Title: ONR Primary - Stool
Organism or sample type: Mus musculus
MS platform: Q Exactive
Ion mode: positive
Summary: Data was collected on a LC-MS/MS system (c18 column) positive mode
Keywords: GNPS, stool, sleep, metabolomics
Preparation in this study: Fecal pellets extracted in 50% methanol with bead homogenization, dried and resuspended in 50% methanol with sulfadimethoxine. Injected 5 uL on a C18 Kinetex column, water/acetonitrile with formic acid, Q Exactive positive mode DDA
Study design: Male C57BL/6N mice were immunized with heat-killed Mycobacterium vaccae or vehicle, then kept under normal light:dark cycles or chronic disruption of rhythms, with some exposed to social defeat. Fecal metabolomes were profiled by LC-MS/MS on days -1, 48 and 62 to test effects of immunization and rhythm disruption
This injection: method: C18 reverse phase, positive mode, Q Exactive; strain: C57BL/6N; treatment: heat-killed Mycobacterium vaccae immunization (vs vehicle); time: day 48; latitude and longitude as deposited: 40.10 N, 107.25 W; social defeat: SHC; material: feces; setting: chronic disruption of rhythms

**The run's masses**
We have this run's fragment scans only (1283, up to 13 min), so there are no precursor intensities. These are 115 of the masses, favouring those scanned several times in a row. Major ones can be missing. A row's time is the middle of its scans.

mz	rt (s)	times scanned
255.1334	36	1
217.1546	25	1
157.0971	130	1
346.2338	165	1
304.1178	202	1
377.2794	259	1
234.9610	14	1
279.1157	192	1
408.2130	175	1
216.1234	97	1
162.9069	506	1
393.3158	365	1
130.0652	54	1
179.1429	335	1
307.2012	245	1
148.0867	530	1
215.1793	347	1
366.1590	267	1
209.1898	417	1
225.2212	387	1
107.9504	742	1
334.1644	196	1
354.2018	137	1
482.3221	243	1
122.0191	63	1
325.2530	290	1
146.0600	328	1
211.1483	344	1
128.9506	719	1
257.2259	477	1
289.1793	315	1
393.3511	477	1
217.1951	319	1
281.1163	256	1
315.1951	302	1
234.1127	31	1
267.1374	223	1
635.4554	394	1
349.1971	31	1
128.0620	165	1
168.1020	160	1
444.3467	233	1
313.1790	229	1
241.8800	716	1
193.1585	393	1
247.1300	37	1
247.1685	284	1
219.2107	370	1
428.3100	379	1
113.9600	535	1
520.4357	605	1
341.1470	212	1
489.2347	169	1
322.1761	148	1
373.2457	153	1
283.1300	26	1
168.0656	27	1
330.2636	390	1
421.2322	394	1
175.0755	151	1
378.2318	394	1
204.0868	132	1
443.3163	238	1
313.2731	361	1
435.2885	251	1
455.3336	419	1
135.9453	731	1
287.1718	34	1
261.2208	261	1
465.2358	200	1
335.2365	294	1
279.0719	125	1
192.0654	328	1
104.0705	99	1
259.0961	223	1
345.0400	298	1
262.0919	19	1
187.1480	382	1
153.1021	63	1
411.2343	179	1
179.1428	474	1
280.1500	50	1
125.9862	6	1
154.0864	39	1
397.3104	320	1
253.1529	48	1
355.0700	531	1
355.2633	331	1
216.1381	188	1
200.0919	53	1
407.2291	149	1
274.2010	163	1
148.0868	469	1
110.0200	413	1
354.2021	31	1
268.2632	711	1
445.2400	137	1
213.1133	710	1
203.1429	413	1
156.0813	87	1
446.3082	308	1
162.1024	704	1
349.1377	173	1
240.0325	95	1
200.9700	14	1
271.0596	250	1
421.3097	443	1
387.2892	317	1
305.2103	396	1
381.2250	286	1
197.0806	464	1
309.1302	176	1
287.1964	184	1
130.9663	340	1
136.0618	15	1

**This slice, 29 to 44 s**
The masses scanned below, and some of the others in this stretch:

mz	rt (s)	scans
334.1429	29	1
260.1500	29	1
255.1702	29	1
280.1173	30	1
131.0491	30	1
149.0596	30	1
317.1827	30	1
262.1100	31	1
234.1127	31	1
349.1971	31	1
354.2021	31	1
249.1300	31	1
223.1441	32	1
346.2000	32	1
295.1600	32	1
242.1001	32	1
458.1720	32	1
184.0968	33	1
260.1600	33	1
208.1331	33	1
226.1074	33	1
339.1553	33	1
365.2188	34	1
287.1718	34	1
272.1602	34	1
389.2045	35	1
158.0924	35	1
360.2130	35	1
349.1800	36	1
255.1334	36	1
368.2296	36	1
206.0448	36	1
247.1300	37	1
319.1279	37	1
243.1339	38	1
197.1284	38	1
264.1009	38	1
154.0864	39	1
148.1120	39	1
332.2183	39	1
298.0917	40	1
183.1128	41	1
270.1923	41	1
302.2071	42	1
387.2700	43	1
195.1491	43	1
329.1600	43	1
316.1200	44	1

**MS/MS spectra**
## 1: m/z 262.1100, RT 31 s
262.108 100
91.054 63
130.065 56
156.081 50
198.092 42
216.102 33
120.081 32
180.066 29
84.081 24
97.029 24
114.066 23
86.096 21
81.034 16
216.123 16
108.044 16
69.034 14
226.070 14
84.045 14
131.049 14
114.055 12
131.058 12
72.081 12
Fragments: 156.081 C11H10N+, 130.065 C9H8N+, 91.054 C7H7+. Best ion formula, uncertain: C14H16NO4+. Confidence 0.79.

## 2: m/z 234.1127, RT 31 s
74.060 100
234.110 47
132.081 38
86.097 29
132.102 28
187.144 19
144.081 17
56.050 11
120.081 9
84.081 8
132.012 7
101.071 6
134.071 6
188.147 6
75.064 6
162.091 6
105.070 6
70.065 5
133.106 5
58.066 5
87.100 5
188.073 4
Best ion formula, uncertain: C13H16NO3+. Confidence 0.52.

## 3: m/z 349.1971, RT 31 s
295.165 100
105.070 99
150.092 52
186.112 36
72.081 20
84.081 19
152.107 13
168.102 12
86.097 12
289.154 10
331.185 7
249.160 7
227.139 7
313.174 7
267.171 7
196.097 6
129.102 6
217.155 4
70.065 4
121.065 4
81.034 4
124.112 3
Precursor loses 3 H2O to 295.165. Peaks explained: 295.165 C15H23N2O4+, 150.092 C9H12NO+, 105.070 C8H9+. C15H29N2O7+; most likely C15H28N2O7 as [M+H]+. No structure assigned. Confidence 0.90.

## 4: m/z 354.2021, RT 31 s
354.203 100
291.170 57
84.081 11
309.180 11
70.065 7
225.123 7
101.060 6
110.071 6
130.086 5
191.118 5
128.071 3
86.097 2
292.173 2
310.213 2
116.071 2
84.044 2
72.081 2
Precursor loses CH3NO to 309.180. Fragment formulas: 291.170 C16H23N2O3+, 84.081 C5H10N+. Best ion formula, uncertain: C17H28N3O5+. Confidence 0.64.

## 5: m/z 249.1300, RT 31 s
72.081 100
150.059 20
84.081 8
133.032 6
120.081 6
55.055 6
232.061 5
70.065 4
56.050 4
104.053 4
Small ions: 55.055 C4H7+.

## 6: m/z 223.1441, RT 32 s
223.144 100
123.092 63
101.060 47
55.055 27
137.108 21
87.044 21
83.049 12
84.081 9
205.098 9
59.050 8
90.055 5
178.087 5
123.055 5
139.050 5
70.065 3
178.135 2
Best ion formula, uncertain: C12H19N2O2+. This scan alone may not settle the call. Confidence 0.82.

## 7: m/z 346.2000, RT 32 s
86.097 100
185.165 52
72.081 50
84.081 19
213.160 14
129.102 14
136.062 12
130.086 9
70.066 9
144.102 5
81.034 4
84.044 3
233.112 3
Small ions: 136.062 C5H6N5+, 129.102 C6H13N2O+, 86.097 C5H12N+, 84.081 C5H10N+, 72.081 C4H10N+.

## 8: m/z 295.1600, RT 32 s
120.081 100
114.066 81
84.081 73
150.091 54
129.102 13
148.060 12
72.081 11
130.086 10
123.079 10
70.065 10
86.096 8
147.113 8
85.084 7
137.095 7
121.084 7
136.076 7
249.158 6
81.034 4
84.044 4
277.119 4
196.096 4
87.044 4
Small ions: 150.091 C9H12NO+, 129.102 C6H13N2O+, 120.081 C8H10N+, 114.066 C4H8N3O+, 84.081 C5H10N+. Candidate ion formulas, none certain: C10H23N4O6+ 0.14.

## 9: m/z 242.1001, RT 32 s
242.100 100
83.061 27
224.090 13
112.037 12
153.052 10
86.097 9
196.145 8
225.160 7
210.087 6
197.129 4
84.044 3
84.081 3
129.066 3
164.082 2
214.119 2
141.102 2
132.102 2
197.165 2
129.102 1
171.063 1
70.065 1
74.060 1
Precursor loses H2O to 224.090. Assigned ions: 224.090 C9H15NNaO4+, 153.052 C6H10NaO3+, 112.037 C3H7NNaO2+, 86.097 C5H12N+. Likely pantothenic acid, CC(C)(CO)C(O)C(=O)NCCC(=O)O (C9H17NO5, [M+Na]+).

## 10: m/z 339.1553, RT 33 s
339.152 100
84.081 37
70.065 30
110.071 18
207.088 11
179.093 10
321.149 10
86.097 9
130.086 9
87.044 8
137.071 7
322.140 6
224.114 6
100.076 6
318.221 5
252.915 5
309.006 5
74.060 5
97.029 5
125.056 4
Small ions: 130.086 C6H12NO2+, 110.071 C5H8N3+, 86.097 C5H12N+, 84.081 C5H10N+, 70.065 C4H8N+.

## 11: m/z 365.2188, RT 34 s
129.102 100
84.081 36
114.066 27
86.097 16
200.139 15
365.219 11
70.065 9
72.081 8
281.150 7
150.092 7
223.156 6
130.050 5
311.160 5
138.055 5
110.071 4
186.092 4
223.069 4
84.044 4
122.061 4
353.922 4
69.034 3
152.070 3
Small ions: 129.102 C6H13N2O+, 114.066 C4H8N3O+, 86.097 C5H12N+, 84.081 C5H10N+, 70.065 C4H8N+.

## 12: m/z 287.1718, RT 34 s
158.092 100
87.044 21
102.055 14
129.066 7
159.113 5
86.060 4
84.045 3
Small ions: 159.113 C7H15N2O2+, 158.092 C6H12N3O2+, 129.066 C5H9N2O2+, 102.055 C4H8NO2+, 87.044 C4H7O2+.

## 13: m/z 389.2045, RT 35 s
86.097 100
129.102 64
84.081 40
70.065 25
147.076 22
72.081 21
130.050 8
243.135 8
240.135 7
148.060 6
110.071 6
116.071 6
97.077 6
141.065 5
Fragment formulas: 129.102 C6H13N2O+, 86.097 C5H12N+. Best ion formula, uncertain: C16H29N4O7+. Confidence 0.61.

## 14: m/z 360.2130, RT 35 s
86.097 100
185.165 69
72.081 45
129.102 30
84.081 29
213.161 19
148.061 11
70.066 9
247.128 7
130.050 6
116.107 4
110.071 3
C16H30N3O6+; most likely C16H29N3O6 as [M+H]+. No structure assigned. Confidence 0.95.
Candidates for C16H29N3O6 [M+H]+, with the chance of each:
Leu-Val-Glu, CC(C)CC(N)C(=O)NC(C(=O)NC(CCC(=O)O)C(=O)O)C(C)C, p=0.18
Ile-Val-Glu, CCC(C)C(N)C(=O)NC(C(=O)NC(CCC(=O)O)C(=O)O)C(C)C, p=0.09
Val-Leu-Glu, CC(C)CC(NC(=O)C(N)C(C)C)C(=O)NC(CCC(=O)O)C(=O)O, p=0.04
something else, p=0.69

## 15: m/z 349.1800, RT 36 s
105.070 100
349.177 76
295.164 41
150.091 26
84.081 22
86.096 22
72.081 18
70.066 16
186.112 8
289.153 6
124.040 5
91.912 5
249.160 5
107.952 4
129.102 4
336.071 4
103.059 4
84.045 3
Small ions: 150.091 C9H12NO+, 105.070 C8H9+, 86.096 C5H12N+, 84.081 C5H10N+, 72.081 C4H10N+.

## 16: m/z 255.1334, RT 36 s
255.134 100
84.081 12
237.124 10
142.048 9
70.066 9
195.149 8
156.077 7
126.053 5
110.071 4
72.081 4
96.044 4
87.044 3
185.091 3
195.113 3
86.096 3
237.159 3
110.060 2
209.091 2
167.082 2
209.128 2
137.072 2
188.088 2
Precursor loses H2O to 237.124, CH2O2 to 209.128, C2H6O to 209.091, C2H4O2 to 195.113. Assigned product ions: 237.124 C12H17N2O3+, 84.081 C5H10N+. Best ion formula, uncertain: C12H19N2O4+. Confidence 0.80.

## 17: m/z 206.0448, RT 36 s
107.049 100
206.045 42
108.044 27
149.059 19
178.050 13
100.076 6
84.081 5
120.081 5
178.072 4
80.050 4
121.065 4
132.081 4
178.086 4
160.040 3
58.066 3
Precursor loses CO to 178.050. Fragments: 178.050 C9H8NO3+, 108.044 C6H6NO+, 107.049 C7H7O+. Best ion formula, uncertain: C10H8NO4+. Confidence 0.88.
Candidates for C10H7NO4 [M+H]+, with the chance of each:
xanthurenic acid, O=C(O)c1cc(O)c2cccc(O)c2n1, p=0.42
something else, p=0.58

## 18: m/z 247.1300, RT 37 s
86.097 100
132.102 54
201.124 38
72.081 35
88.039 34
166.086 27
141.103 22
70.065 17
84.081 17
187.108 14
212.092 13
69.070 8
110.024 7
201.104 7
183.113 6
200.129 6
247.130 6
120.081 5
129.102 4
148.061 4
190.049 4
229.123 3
Precursor loses CH2O2 to 201.124, C2H4O2 to 187.108. Assigned ions: 201.124 C9H17N2O3+, 132.102 C6H14NO2+, 86.097 C5H12N+, 72.081 C4H10N+. C10H19N2O5+; most likely C10H18N2O5 as [M+H]+. No structure assigned. Confidence 0.97.

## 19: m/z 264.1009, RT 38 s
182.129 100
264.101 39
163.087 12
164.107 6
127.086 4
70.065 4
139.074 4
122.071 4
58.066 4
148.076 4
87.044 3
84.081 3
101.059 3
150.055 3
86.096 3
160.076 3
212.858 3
Candidate ion formulas, none certain: C9H18N3O4S+ 0.48.

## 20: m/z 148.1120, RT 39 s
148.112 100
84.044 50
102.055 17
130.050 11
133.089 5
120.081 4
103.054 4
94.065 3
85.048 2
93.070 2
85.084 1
Composition C10H14N+; not identified further. Possibly formed in the source.

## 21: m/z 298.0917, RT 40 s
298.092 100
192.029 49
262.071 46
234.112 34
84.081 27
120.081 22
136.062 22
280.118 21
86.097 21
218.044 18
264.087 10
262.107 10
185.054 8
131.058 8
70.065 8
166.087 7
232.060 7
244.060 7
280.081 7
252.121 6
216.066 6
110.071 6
Precursor loses H2O to 280.081, 2 H2O to 262.071, 3 H2O to 244.060. C13H16NO7+; most likely C13H15NO7 as [M+H]+. No structure assigned. This scan alone may not settle the call. Confidence 0.80.

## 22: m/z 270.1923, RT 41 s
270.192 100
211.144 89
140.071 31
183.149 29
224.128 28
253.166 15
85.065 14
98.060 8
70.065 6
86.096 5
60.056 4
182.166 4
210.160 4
Precursor loses NH3 to 253.166. Assigned product ions: 211.144 C11H19N2O2+, 183.149 C10H19N2O+, 140.071 C7H10NO2+. [M+H]+ of C12H23N5O2; a weak lead is cyclo(L-Leu-Arg), CC(C)CC1NC(=O)C(CCCNC(=N)N)NC1=O or something close to it. Confidence 0.52.
Candidates for C12H23N5O2 [M+H]+, with the chance of each:
cyclo(L-Leu-Arg), CC(C)CC1NC(=O)C(CCCNC(=N)N)NC1=O, p=0.41
CCC(C)C1NC(=O)C(CCCNC(=N)N)NC1=O (in silico), p=0.05
something else, p=0.54

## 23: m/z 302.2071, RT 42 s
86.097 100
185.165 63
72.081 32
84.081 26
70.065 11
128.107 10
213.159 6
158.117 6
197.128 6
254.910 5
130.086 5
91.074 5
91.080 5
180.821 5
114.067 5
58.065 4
Fragment formulas: 185.165 C10H21N2O+, 86.097 C5H12N+. [M+H]+ of C14H27N3O4; a weak lead is Ile-Val-Ala, CCC(C)C(N)C(=O)NC(C(=O)NC(C)C(=O)O)C(C)C or something close to it. Confidence 0.50.
Candidates for C14H27N3O4 [M+H]+, with the chance of each:
Ile-Val-Ala, CCC(C)C(N)C(=O)NC(C(=O)NC(C)C(=O)O)C(C)C, p=0.24
Val-Ile-Ala, CCC(C)C(NC(=O)C(N)C(C)C)C(=O)NC(C)C(=O)O, p=0.04
Leu-Val-Ala, CC(C)CC(N)C(=O)NC(C(=O)NC(C)C(=O)O)C(C)C, p=0.03
something else, p=0.69

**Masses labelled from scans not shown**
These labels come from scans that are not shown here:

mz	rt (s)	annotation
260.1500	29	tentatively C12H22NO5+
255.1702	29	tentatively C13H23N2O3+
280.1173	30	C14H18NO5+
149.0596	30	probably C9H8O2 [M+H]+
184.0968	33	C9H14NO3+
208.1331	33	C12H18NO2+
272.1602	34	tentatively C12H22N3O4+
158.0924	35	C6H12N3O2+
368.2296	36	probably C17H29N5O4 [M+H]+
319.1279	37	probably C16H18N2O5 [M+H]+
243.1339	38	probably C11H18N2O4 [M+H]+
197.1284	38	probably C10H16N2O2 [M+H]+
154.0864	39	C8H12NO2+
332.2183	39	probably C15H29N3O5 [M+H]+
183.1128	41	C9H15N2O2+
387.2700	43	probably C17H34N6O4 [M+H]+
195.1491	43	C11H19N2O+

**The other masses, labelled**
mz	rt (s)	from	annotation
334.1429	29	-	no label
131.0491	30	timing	probably [M+H-H2O]+ of the molecule that gives 149.0596 (C9H8O2)
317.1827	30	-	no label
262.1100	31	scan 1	tentatively C14H16NO4+
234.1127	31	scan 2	tentatively C13H16NO3+
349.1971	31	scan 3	probably C15H28N2O7 [M+H]+
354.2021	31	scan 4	tentatively C17H28N3O5+
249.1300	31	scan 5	no label
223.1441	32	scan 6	tentatively C12H19N2O2+
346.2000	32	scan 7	no label
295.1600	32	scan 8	no label
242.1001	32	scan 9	likely pantothenic acid, C9H17NO5 [M+Na]+
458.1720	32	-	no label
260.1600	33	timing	probably [M+NH4]+ of the molecule that gives 243.1339 (C11H18N2O4)
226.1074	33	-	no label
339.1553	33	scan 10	no label
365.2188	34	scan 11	no label
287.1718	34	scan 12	no label
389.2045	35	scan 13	tentatively C16H29N4O7+
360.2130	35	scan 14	probably C16H29N3O6 [M+H]+
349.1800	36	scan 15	no label
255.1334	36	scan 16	tentatively C12H19N2O4+
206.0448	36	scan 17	tentatively C10H8NO4+
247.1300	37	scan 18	probably C10H18N2O5 [M+H]+
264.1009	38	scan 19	no label
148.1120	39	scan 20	probably C10H14N+
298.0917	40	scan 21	probably C13H15NO7 [M+H]+
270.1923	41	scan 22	tentatively cyclo(L-Leu-Arg) or an isomer, C12H23N5O2 [M+H]+
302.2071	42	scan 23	tentatively Ile-Val-Ala or an isomer, C14H27N3O4 [M+H]+
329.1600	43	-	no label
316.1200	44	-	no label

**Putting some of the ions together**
- At 30 s, 2 masses probably come from one molecule, C9H8O2: 149.0596 [M+H]+ and 131.0491 [M+H-H2O]+.
- At 38 s, 2 masses probably come from one molecule, C11H18N2O4: 243.1339 [M+H]+ and 260.1600 [M+NH4]+.